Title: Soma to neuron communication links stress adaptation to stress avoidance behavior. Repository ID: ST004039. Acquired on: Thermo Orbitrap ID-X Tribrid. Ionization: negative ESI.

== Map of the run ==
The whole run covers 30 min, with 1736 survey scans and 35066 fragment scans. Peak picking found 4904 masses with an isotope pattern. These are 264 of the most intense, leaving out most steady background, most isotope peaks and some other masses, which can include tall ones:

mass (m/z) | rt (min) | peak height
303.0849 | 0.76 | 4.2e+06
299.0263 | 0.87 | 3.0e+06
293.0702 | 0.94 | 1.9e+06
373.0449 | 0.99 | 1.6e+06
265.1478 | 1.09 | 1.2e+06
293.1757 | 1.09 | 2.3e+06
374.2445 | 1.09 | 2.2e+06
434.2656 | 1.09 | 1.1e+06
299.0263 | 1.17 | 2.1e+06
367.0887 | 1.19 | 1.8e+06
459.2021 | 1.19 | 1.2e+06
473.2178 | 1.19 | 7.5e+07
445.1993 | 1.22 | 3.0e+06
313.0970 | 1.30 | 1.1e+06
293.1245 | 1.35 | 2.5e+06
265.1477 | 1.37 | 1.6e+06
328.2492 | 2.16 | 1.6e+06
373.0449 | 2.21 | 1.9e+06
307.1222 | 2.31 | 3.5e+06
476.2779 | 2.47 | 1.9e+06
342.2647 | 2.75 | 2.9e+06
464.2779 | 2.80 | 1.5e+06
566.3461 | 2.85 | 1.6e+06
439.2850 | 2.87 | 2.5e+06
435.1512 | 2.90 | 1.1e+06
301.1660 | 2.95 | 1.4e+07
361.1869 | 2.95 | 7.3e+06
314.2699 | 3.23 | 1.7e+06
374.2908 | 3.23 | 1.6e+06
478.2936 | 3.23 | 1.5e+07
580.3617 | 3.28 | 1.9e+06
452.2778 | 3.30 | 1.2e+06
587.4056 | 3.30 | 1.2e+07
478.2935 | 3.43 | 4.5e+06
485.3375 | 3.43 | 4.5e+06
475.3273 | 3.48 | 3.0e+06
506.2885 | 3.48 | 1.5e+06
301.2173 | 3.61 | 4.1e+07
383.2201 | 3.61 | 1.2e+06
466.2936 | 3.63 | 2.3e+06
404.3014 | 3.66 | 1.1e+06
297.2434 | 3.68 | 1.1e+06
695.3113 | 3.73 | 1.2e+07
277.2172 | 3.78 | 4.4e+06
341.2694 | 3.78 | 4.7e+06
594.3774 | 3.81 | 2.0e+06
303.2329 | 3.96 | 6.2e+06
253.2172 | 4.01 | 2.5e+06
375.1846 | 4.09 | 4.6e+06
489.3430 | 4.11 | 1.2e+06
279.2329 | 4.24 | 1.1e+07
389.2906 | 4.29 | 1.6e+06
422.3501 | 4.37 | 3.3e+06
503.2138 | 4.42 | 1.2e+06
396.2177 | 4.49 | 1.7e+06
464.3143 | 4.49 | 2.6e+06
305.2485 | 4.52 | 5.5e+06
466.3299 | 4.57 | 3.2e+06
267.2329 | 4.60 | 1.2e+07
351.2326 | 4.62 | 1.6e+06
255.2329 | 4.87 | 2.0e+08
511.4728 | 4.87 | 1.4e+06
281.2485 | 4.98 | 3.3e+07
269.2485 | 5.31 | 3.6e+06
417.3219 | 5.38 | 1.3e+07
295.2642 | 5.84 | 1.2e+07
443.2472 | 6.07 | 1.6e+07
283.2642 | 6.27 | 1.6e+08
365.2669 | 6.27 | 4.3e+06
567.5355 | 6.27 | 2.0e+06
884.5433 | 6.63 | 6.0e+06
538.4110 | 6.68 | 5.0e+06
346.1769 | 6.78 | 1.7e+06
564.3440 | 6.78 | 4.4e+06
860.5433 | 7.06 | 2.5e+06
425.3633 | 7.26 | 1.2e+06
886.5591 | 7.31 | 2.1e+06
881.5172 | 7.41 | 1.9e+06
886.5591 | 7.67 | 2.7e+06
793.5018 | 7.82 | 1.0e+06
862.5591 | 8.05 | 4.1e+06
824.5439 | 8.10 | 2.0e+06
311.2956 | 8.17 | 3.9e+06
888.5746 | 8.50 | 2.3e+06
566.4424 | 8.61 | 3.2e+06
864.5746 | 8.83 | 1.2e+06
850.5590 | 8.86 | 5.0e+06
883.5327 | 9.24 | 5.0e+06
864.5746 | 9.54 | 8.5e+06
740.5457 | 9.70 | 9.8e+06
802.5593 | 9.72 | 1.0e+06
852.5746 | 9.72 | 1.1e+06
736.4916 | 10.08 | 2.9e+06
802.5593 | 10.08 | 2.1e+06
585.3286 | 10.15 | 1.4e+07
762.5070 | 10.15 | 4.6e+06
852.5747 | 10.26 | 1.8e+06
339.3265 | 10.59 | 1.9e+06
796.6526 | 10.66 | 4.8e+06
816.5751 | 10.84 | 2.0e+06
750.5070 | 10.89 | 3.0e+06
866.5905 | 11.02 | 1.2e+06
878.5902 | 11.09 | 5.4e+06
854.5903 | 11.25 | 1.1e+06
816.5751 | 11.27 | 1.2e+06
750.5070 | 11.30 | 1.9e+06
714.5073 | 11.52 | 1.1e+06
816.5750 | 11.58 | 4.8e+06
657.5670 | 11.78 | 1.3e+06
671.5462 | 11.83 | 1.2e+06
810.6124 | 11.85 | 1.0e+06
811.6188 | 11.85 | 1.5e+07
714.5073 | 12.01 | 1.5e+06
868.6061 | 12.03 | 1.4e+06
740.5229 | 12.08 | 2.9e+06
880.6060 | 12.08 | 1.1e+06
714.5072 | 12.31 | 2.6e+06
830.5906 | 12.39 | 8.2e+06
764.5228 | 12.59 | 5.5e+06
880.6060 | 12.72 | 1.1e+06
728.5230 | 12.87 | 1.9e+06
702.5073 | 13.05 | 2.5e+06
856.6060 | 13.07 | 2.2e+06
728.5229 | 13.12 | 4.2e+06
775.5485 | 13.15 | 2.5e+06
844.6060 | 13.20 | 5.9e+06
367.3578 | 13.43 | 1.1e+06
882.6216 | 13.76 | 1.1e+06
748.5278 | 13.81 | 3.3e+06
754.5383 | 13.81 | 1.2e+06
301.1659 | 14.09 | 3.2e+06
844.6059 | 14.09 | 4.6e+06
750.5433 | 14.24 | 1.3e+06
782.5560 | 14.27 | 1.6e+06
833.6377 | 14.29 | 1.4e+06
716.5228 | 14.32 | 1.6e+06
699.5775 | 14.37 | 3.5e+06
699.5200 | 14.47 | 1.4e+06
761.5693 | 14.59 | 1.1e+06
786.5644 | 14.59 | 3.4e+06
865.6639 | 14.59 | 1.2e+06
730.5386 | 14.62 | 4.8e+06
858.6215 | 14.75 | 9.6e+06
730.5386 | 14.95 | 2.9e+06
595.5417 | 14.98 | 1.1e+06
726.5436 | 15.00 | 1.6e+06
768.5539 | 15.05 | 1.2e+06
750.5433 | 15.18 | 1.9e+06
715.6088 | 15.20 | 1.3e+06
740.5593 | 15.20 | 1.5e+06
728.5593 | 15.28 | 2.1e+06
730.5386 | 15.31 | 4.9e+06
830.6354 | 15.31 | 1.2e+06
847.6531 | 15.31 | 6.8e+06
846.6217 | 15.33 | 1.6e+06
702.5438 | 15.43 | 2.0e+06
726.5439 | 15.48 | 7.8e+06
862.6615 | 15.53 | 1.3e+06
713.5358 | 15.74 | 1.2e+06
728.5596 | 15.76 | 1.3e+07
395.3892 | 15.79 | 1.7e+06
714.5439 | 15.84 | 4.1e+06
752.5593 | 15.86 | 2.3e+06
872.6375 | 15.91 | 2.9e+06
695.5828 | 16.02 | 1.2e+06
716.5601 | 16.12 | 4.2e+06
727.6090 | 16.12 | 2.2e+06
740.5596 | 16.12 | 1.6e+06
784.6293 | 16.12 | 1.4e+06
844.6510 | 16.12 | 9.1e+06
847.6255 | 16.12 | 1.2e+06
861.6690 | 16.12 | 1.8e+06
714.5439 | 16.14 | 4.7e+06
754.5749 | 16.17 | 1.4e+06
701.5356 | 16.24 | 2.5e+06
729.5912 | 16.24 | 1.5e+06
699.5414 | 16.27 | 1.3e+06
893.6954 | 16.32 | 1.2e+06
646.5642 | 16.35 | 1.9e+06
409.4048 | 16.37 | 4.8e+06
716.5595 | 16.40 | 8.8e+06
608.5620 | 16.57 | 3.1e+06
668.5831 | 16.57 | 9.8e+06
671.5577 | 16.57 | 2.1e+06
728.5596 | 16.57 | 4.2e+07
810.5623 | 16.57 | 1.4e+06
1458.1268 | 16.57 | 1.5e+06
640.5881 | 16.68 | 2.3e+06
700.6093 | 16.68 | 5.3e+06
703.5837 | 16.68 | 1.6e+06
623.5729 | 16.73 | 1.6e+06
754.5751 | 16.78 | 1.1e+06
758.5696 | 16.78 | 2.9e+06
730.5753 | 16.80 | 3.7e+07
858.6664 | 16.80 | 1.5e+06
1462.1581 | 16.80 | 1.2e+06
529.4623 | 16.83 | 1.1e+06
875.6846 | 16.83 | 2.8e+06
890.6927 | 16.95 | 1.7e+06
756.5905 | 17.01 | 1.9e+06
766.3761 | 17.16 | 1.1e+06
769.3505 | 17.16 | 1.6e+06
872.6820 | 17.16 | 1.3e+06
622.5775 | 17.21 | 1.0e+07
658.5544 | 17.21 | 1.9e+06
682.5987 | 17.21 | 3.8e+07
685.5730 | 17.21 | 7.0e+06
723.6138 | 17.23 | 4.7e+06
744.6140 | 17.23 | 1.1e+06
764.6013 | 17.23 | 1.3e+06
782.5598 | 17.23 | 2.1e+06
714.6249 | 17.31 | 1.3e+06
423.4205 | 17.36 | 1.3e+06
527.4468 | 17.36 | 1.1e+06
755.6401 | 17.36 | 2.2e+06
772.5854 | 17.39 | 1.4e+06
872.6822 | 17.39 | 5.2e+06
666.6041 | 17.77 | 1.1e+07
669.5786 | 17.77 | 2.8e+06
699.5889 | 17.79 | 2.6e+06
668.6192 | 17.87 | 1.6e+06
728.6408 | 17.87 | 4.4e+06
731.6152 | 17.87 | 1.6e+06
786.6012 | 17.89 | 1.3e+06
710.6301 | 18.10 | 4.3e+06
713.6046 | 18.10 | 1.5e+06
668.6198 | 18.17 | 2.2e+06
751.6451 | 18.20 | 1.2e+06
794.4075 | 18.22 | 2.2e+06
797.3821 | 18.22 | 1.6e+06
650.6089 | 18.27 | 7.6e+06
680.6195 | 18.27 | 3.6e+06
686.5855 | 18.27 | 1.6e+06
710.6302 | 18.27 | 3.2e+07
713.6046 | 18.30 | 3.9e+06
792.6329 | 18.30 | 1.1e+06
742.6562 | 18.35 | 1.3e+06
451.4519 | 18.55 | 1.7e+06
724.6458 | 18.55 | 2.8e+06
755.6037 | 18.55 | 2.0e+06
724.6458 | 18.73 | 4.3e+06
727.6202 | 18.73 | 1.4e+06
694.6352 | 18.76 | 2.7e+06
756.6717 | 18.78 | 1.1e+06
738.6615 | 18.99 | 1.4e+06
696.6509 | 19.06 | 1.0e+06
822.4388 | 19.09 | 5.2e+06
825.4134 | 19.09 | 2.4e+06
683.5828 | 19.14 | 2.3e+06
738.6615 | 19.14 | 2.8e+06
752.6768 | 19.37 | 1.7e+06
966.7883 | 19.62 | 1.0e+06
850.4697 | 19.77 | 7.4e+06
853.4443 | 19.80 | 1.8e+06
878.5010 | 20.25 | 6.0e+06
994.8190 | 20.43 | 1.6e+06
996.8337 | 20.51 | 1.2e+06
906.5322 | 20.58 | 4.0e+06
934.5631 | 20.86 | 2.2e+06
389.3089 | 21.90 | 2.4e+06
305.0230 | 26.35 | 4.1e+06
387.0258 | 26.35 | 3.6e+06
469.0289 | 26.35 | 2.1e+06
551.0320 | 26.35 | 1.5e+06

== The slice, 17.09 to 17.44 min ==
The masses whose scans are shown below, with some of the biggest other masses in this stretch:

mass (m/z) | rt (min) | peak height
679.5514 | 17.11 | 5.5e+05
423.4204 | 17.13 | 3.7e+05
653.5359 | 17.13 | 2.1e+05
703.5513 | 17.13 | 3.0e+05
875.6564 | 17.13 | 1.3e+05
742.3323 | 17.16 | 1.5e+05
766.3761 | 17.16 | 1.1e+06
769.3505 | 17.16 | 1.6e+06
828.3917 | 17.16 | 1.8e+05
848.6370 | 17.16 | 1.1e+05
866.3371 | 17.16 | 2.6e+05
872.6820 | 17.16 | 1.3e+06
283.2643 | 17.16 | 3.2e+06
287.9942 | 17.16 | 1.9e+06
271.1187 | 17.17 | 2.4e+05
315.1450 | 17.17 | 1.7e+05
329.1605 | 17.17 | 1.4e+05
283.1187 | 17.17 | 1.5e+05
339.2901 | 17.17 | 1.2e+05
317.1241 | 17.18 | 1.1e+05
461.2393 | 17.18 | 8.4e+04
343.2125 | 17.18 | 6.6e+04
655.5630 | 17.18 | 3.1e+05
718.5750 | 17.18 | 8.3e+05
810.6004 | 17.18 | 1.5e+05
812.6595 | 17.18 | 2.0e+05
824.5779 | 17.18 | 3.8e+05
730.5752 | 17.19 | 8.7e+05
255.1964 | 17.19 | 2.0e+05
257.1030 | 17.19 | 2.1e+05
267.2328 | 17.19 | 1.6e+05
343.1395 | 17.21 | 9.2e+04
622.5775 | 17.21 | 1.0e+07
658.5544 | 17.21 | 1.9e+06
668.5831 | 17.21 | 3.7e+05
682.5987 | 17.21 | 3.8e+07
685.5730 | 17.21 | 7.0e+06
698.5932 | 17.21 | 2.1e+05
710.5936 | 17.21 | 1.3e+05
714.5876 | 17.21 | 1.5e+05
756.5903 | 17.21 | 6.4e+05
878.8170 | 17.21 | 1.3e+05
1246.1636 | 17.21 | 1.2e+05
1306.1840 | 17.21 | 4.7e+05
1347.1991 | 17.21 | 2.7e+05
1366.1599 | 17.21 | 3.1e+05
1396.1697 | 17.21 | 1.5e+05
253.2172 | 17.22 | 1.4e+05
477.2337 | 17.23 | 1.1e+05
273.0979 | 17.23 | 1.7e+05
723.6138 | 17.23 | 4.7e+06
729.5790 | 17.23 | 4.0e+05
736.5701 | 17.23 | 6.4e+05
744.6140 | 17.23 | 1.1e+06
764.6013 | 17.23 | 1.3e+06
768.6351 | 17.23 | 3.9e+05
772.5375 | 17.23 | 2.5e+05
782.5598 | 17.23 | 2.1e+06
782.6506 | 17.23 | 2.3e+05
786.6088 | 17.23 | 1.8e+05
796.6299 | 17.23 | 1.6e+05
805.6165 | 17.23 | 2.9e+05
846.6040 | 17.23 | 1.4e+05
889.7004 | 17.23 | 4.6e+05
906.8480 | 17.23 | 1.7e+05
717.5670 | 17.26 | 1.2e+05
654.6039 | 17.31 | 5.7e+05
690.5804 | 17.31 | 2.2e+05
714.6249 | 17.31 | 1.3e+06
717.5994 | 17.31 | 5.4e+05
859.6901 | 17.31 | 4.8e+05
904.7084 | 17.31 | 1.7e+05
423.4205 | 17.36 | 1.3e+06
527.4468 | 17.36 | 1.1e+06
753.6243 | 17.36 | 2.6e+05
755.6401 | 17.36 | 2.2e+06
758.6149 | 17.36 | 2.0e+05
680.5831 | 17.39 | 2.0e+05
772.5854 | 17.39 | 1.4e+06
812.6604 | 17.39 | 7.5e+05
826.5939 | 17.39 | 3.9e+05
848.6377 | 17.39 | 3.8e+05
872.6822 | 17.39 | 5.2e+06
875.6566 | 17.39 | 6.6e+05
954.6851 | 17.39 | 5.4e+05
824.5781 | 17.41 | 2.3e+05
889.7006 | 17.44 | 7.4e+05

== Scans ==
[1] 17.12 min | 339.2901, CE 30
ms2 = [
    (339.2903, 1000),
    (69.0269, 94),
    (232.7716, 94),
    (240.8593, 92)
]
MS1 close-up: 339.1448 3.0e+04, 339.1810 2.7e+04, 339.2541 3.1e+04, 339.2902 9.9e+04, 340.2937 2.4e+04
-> Best ion formula, uncertain: C21H39O3-. The spectrum may be mixed.

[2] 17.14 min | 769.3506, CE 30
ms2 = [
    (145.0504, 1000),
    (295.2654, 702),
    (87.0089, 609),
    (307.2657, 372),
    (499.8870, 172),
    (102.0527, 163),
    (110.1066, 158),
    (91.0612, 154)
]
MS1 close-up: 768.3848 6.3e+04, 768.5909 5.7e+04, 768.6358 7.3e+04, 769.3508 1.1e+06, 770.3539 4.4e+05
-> Unassigned.

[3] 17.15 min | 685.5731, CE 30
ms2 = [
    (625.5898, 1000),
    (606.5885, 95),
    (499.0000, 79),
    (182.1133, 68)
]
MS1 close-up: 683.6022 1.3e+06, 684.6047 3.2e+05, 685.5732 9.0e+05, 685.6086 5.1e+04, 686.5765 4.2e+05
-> Reads as inorganic or metal-containing ion.

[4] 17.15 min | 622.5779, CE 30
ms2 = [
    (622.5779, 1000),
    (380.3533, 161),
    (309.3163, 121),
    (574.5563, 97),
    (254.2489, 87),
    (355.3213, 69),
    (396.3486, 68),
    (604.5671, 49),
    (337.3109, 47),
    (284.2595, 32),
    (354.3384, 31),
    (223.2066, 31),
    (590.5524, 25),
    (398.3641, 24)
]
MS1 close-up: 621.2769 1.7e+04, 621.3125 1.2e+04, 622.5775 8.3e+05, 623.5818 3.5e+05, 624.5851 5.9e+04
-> Ion formula C39H76NO4-; adduct and structure open.
Fragment ions:
- 223.2066 C15H27O-
- 254.2489 C16H32NO-
- 284.2595 C17H34NO2-
- 309.3163 C21H41O-
- 337.3109 C22H41O2-
- 354.3384 C22H44NO2-
- 355.3213 C22H43O3-
- 380.3533 C24H46NO2-
- 396.3486 C24H46NO3-
- 398.3641 C24H48NO3-
- 574.5563 C38H72NO2- (loss of CH4O2)
- 590.5524 C38H72NO3- (loss of CH4O)
- 604.5671 C39H74NO3- (loss of H2O)
- 622.5779 C39H76NO4- precursor

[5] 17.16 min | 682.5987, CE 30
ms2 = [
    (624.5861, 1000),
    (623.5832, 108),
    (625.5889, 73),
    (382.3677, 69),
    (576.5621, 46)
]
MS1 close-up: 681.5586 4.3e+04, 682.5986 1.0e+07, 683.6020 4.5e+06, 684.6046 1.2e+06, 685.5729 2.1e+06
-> Best ion formula, uncertain: C41H80NO6-. This ion alone may not settle the call. Much of the strong signal is not assigned to this ion.

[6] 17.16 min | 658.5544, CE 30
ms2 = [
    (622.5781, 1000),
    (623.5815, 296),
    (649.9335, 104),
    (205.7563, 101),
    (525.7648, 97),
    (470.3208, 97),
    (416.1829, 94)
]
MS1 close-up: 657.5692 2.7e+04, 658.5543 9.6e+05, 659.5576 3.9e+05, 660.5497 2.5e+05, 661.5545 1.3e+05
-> Comes out with scan 4, and together they fit one molecule, C39H77NO4, as [M-H]- there and [M+Cl]- here. From this scan alone: Reads as inorganic or metal-containing ion.

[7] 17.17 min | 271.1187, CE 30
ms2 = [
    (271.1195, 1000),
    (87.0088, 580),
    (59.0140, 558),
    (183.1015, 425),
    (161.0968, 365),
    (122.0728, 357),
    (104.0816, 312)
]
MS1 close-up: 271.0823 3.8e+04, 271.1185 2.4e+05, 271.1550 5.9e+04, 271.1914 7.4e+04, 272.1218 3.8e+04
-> Best ion formula, uncertain: C13H19O6-. A better scan would help confirm this.
Fragment ions:
- 59.0140 C2H3O2-
- 87.0088 C3H3O3-
- 122.0728 C8H10O-•
- 161.0968 C11H13O-
- 271.1195 C13H19O6- precursor

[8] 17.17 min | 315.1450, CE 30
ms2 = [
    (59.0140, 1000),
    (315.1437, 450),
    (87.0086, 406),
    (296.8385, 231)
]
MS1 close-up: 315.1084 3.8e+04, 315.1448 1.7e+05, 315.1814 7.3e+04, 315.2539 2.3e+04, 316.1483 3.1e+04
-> Best ion formula, uncertain: C15H23O7-. A better scan would help confirm this. The spectrum may be mixed.
Fragment ions:
- 59.0140 C2H3O2-
- 87.0086 C3H3O3-
- 315.1437 C15H23O7- precursor

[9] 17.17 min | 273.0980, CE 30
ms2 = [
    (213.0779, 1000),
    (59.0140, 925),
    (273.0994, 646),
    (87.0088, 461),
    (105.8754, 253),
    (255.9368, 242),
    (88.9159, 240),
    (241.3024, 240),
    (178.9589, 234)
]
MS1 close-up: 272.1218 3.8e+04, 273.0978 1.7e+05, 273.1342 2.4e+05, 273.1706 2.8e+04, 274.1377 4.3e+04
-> Ion formula C12H17O7-; adduct and structure open. The spectrum may be mixed.

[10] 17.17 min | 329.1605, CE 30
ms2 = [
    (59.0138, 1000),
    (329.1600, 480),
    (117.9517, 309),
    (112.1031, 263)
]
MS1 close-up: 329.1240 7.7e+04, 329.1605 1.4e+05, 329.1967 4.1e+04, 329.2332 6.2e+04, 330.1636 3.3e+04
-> Best ion formula, uncertain: C16H25O7-. A better scan would help confirm this. The spectrum may be mixed.
Fragment ions:
- 59.0138 C2H3O2-
- 329.1600 C16H25O7- precursor

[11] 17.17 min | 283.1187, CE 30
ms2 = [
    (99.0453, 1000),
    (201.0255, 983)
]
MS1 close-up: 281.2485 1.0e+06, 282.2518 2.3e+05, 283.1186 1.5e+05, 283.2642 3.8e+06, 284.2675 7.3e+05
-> Best ion formula, uncertain: C14H19O6-. A better scan would help confirm this. The spectrum may be mixed.
Fragment ions:
- 99.0453 C5H7O2-

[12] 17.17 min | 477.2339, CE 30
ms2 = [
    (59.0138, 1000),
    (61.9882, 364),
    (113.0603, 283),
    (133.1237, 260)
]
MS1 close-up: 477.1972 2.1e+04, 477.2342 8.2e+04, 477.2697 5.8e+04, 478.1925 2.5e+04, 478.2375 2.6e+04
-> Best ion formula, uncertain: C22H37O11-.
Fragment ions:
- 59.0138 C2H3O2-
- 113.0603 C6H9O2-
- 133.1237 C7H17O2-

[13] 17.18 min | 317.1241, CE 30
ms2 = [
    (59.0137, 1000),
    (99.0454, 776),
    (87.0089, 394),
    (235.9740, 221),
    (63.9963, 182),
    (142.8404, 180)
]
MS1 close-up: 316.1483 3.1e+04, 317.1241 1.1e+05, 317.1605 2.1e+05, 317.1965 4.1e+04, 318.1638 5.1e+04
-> Ion formula C14H21O8-; adduct and structure open. A better scan would help confirm this. The spectrum may be mixed.
Fragment ions:
- 59.0137 C2H3O2-
- 63.9963 C4O-•
- 87.0089 C3H3O3-
- 99.0454 C5H7O2-

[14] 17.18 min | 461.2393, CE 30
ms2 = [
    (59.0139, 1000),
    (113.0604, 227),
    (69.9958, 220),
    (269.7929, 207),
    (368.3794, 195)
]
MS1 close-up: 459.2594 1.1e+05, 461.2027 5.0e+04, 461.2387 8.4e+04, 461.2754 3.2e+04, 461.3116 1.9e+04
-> Ion formula C22H37O10-; adduct and structure open. A better scan would help confirm this. The spectrum may be mixed.
Fragment ions:
- 59.0139 C2H3O2-
- 113.0604 C6H9O2-

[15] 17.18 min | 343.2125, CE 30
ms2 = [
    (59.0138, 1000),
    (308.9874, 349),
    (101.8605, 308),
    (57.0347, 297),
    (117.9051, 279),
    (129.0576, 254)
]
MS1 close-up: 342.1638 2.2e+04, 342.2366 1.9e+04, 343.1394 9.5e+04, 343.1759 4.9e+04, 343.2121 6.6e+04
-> Best ion formula, uncertain: C18H31O6-. The spectrum may be mixed.
Fragment ions:
- 57.0347 C3H5O-
- 59.0138 C2H3O2-

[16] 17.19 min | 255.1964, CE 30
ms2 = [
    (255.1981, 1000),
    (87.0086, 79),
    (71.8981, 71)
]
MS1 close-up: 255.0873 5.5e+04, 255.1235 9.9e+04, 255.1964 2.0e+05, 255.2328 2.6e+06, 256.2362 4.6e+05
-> Ion formula C15H27O3-; adduct and structure open. A better scan would help confirm this. The spectrum may be mixed.
Fragment ions:
- 87.0086 C3H3O3-
- 255.1981 C15H27O3- precursor

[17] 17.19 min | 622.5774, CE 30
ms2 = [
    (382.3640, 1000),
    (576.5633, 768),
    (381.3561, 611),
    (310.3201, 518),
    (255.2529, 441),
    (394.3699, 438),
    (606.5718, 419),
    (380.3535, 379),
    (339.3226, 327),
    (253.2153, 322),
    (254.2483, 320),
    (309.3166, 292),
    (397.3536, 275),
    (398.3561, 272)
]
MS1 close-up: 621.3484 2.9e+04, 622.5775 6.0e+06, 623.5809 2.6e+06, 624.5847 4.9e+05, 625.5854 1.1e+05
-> Appears at about the same time as scan 5, and together they fit one molecule, C39H77NO4, as [M+CH3COO]- there and [M-H]- here. The ion is then C39H76NO4-.

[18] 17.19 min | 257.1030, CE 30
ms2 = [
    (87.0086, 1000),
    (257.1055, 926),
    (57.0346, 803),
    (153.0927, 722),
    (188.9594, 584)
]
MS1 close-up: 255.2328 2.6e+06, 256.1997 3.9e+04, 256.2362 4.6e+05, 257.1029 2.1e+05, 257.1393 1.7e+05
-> Best ion formula, uncertain: C12H17O6-.
Fragment ions:
- 57.0346 C3H5O-
- 87.0086 C3H3O3-
- 153.0927 C9H13O2-
- 257.1055 C12H17O6- precursor

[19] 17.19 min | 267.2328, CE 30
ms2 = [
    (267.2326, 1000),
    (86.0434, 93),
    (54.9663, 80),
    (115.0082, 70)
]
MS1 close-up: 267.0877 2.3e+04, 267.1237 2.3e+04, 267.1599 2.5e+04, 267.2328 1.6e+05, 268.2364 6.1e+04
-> Best ion formula, uncertain: C17H31O2-. Possibly formed in the source.

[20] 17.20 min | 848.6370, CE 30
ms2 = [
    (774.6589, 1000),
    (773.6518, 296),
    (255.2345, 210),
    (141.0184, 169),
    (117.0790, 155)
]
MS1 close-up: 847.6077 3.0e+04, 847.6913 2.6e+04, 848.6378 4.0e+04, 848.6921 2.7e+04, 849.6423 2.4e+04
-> Best ion formula, uncertain: C46H91NO10P-.

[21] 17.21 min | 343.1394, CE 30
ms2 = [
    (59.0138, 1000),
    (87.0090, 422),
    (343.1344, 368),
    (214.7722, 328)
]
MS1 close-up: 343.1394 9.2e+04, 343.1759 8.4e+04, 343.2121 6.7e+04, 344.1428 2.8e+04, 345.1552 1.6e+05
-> Best ion formula, uncertain: C16H23O8-. The spectrum may be mixed.
Fragment ions:
- 59.0138 C2H3O2-
- 87.0090 C3H3O3-

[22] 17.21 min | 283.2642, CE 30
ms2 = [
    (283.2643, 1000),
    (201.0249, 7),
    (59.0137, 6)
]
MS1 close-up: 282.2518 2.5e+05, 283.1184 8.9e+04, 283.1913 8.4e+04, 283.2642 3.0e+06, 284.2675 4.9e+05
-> Ion formula C18H35O2-; adduct and structure open. Possibly formed in the source.

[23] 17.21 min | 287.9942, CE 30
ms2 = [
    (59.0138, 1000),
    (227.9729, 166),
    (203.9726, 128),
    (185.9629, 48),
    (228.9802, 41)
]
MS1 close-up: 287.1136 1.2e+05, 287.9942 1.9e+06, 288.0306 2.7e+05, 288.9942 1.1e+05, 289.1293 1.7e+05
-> Mass differences fit C2H4O2 to 227.9729.

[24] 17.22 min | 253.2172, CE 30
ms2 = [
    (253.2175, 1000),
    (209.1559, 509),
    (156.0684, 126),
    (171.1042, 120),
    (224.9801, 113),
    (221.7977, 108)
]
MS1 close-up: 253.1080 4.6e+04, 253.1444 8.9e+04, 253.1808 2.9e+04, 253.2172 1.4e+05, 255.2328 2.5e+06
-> Best ion formula, uncertain: C16H29O2-. The spectrum may be mixed.

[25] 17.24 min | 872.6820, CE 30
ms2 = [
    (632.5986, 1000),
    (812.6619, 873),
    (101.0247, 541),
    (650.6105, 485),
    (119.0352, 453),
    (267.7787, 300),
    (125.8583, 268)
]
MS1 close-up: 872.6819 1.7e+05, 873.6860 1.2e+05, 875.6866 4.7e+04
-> Likely formula C47H91NO9 ([M+CH3COO]-, ion C49H94NO11-).
Fragment ions:
- 101.0247 C4H5O3-
- 119.0352 C4H7O4-
- 632.5986 C41H78NO3-
- 650.6105 C41H80NO4-
- 812.6619 C47H90NO9- (loss of C2H4O2)

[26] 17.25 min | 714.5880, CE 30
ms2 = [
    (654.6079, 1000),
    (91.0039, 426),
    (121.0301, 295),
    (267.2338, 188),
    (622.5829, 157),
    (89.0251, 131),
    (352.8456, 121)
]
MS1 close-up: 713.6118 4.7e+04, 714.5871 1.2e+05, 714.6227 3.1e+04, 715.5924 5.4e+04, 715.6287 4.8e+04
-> Best ion formula, uncertain: C41H80NO8-. This ion alone may not settle the call.

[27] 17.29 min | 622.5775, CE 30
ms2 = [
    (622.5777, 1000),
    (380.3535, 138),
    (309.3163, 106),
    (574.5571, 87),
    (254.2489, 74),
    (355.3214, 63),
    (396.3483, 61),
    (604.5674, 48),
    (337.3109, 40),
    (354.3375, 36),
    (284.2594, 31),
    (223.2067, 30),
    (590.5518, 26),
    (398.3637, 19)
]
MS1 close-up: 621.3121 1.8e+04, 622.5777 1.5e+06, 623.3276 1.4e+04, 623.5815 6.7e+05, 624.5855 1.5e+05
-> Appears at about the same time as scan 5, and the two masses fit one molecule, C39H77NO4, as [M+CH3COO]- there and [M-H]- here. So this ion is probably C39H76NO4-.
Fragment ions:
- 223.2067 C15H27O-
- 254.2489 C16H32NO-
- 284.2594 C17H34NO2-
- 309.3163 C21H41O-
- 337.3109 C22H41O2-
- 354.3375 C22H44NO2-
- 355.3214 C22H43O3-
- 380.3535 C24H46NO2-
- 396.3483 C24H46NO3-
- 398.3637 C24H48NO3-
- 574.5571 C38H72NO2- (loss of CH4O2)
- 590.5518 C38H72NO3- (loss of CH4O)
- 604.5674 C39H74NO3- (loss of H2O)
- 622.5777 C39H76NO4- precursor

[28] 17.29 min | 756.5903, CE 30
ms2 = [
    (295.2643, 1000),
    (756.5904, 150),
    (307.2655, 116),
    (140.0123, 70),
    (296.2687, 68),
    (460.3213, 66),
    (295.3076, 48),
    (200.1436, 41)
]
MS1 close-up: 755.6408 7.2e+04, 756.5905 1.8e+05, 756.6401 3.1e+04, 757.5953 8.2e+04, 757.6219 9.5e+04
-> Likely formula C43H84NO7P ([M-H]-, ion C43H83NO7P-). Class: Glycerophospholipids.
Fragment ions:
- 140.0123 C2H7NO4P-
- 200.1436 C14H18N-
- 295.2643 C19H35O2-
- 756.5904 C43H83NO7P- precursor

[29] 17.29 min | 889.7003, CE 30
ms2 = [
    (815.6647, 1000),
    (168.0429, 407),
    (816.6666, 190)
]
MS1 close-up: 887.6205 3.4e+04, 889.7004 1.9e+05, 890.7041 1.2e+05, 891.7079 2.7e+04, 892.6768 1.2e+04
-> [M+CH3COO]- of SM 42:1;O3, C47H95N2O7P.
Fragment ions:
- 168.0429 C4H11NO4P-
- 815.6647 C46H92N2O7P- (loss of C3H6O2)

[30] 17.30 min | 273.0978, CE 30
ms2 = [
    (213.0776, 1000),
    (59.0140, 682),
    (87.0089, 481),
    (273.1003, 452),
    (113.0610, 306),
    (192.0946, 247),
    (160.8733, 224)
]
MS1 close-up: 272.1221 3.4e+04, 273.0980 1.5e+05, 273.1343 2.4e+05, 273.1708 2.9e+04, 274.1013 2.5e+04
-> Ion formula C12H17O7-; adduct and structure open.
Fragment ions:
- 59.0140 C2H3O2-
- 87.0089 C3H3O3-
- 113.0610 C6H9O2-
- 213.0776 C10H13O5- (loss of C2H4O2)
- 273.1003 C12H17O7- precursor

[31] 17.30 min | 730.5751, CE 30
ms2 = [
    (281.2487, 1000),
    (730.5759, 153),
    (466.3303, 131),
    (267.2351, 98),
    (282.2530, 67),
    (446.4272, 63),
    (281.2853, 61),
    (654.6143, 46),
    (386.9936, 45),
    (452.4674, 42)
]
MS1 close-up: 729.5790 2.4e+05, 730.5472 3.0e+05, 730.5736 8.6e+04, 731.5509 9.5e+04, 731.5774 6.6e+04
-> Likely formula C41H82NO7P ([M-H]-, ion C41H81NO7P-). Class: Glycerophospholipids.
Fragment ions:
- 281.2487 C18H33O2-
- 281.2853 C19H37O-
- 466.3303 C23H49NO6P-
- 730.5759 C41H81NO7P- precursor

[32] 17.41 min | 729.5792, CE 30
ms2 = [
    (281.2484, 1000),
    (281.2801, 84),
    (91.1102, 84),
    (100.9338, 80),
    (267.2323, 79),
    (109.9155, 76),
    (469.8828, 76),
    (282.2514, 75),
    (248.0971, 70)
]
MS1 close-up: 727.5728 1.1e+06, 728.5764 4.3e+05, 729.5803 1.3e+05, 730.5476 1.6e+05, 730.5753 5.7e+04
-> Candidate ion formulas, none certain: C42H82O7P- 0.85. The first would be C42H83O7P as [M-H]-. Under C42H82O7P-: fragments: 281.2484 C18H33O2-, 267.2323 C17H31O2-.

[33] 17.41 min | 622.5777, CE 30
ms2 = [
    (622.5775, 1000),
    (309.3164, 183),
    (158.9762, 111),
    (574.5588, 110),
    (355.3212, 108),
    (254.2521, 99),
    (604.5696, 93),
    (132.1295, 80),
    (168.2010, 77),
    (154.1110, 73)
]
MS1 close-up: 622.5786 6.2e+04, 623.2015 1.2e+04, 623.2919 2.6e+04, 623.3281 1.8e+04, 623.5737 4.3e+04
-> This mass peaks at the same time as that of scan 5, and the two masses fit one molecule, C39H77NO4, as [M+CH3COO]- there and [M-H]- here. Tentatively the lipid Cer 39:1;O3 (C39H77NO4, [M-H]-).

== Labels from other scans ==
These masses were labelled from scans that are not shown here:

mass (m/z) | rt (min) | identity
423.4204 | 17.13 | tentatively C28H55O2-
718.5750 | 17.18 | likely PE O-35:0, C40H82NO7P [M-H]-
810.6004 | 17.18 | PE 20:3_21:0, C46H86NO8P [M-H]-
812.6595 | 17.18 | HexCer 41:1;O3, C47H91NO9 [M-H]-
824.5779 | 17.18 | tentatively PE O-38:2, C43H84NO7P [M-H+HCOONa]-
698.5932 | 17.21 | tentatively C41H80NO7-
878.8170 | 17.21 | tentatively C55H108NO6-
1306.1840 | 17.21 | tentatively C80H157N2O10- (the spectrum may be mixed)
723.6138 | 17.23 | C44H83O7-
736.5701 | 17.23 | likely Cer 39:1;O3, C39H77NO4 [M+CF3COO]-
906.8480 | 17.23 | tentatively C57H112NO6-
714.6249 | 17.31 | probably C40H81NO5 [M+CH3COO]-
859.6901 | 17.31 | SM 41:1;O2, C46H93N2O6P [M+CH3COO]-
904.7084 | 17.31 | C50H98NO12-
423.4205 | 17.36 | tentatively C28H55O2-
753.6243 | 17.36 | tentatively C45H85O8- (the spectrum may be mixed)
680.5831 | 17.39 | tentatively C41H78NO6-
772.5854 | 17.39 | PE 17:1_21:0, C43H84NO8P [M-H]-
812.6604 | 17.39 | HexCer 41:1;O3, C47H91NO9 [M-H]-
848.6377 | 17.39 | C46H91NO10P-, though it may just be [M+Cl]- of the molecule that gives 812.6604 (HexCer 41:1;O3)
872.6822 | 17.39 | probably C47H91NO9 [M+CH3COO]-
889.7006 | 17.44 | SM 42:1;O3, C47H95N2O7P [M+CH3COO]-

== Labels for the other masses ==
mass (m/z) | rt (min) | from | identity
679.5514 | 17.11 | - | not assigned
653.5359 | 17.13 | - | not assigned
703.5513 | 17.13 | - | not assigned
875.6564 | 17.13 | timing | probably [M+NO3]- of the molecule that gives 812.6595 (HexCer 41:1;O3)
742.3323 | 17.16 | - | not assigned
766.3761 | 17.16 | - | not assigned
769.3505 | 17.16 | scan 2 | not assigned
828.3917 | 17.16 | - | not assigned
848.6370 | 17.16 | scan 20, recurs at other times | tentatively C46H91NO10P- (perhaps background, or a peak's tail)
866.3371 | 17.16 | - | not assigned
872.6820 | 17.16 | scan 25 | probably C47H91NO9 [M+CH3COO]-
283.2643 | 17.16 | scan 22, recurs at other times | probably C18H35O2- (perhaps background, or a peak's tail)
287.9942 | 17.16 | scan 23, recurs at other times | not assigned (perhaps background, or a peak's tail)
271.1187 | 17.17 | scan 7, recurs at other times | tentatively C13H19O6- (perhaps background, or a peak's tail)
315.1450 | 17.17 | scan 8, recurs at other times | tentatively C15H23O7- (the spectrum may be mixed) (perhaps background, or a peak's tail)
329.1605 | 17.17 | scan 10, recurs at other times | tentatively C16H25O7- (the spectrum may be mixed) (perhaps background, or a peak's tail)
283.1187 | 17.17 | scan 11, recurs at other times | tentatively C14H19O6- (the spectrum may be mixed) (perhaps background, or a peak's tail)
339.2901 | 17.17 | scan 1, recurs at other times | tentatively C21H39O3- (the spectrum may be mixed) (perhaps background, or a peak's tail)
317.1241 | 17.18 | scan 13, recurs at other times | probably C14H21O8- (the spectrum may be mixed) (perhaps background, or a peak's tail)
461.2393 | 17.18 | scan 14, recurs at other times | probably C22H37O10- (the spectrum may be mixed) (perhaps background, or a peak's tail)
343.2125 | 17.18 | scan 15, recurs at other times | tentatively C18H31O6- (the spectrum may be mixed) (perhaps background, or a peak's tail)
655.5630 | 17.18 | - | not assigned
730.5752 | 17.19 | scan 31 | probably C41H82NO7P [M-H]-
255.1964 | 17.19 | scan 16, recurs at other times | probably C15H27O3- (the spectrum may be mixed) (perhaps background, or a peak's tail)
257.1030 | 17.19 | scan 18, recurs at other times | tentatively C12H17O6- (perhaps background, or a peak's tail)
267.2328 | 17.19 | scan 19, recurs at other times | tentatively C17H31O2- (perhaps background, or a peak's tail)
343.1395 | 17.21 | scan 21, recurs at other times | tentatively C16H23O8- (the spectrum may be mixed) (perhaps background, or a peak's tail)
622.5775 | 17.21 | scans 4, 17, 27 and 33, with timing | probably [M-H]- of the molecule that gives 736.5701 (likely Cer 39:1;O3)
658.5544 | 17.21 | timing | probably [M+Cl]- of the molecule that gives 736.5701 (likely Cer 39:1;O3)
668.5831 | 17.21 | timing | probably [M+HCOO]- of the molecule that gives 736.5701 (likely Cer 39:1;O3)
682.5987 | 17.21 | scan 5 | tentatively C41H80NO6- (the spectrum may be mixed)
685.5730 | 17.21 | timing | probably [M+NO3]- of the molecule that gives 736.5701 (likely Cer 39:1;O3)
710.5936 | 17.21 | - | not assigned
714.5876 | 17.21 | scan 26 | tentatively C41H80NO8-
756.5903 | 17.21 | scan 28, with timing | probably [M-H]- of the molecule that gives 824.5779 (tentatively PE O-38:2)
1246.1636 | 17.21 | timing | probably [2M-H]- of the molecule that gives 736.5701 (likely Cer 39:1;O3)
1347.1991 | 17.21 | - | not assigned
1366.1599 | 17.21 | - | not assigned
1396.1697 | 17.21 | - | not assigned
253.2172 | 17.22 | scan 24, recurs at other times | tentatively C16H29O2- (the spectrum may be mixed) (perhaps background, or a peak's tail)
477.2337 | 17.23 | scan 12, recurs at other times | tentatively C22H37O11- (perhaps background, or a peak's tail)
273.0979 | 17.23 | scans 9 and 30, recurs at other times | probably C12H17O7- (the spectrum may be mixed) (perhaps background, or a peak's tail)
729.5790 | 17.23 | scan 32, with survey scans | probably an isotope peak of 727.5724
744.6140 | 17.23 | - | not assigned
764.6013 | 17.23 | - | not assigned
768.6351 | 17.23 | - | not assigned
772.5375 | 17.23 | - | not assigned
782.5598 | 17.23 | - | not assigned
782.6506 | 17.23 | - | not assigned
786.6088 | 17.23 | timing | probably [M+NO3]- of the molecule that gives 723.6138 (C44H84O7)
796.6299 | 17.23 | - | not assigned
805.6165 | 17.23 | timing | probably [M-H+CH3COONa]- of the molecule that gives 723.6138 (C44H84O7)
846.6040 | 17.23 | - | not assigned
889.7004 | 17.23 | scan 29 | SM 42:1;O3, C47H95N2O7P [M+CH3COO]-
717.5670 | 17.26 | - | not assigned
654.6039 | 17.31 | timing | probably [M-H]- of the molecule that gives 714.6249 (C40H81NO5)
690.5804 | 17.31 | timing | probably [M+Cl]- of the molecule that gives 714.6249 (C40H81NO5)
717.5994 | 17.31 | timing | probably [M+NO3]- of the molecule that gives 714.6249 (C40H81NO5)
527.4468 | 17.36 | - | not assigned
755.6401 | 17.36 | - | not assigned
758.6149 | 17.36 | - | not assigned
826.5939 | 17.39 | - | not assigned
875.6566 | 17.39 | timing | probably [M+NO3]- of the molecule that gives 812.6604 (HexCer 41:1;O3)
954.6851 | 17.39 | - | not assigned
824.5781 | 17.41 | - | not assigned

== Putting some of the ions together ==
- At 17.18 min, 2 masses probably come from one molecule, HexCer 41:1;O3 (C47H91NO9): 812.6595 [M-H]- and 875.6564 [M+NO3]-.
- At 17.18 min, 2 masses probably come from one molecule, tentatively PE O-38:2 (C43H84NO7P): 824.5779 [M-H+HCOONa]- and 756.5903 [M-H]-.
- At 17.23 min, 6 masses probably come from one molecule, likely Cer 39:1;O3 (C39H77NO4): 736.5701 [M+CF3COO]-, 622.5775 [M-H]-, 668.5831 [M+HCOO]-, 658.5544 [M+Cl]-, 685.5730 [M+NO3]- and 1246.1636 [2M-H]-.
- At 17.23 min, 3 masses probably come from one molecule, C44H84O7: 723.6138 [M-H]-, 786.6088 [M+NO3]- and 805.6165 [M-H+CH3COONa]-.
- At 17.31 min, 4 masses probably come from one molecule, C40H81NO5: 714.6249 [M+CH3COO]-, 654.6039 [M-H]-, 690.5804 [M+Cl]- and 717.5994 [M+NO3]-.
- At 17.39 min, 2 masses probably come from one molecule, HexCer 41:1;O3 (C47H91NO9): 812.6604 [M-H]- and 875.6566 [M+NO3]-.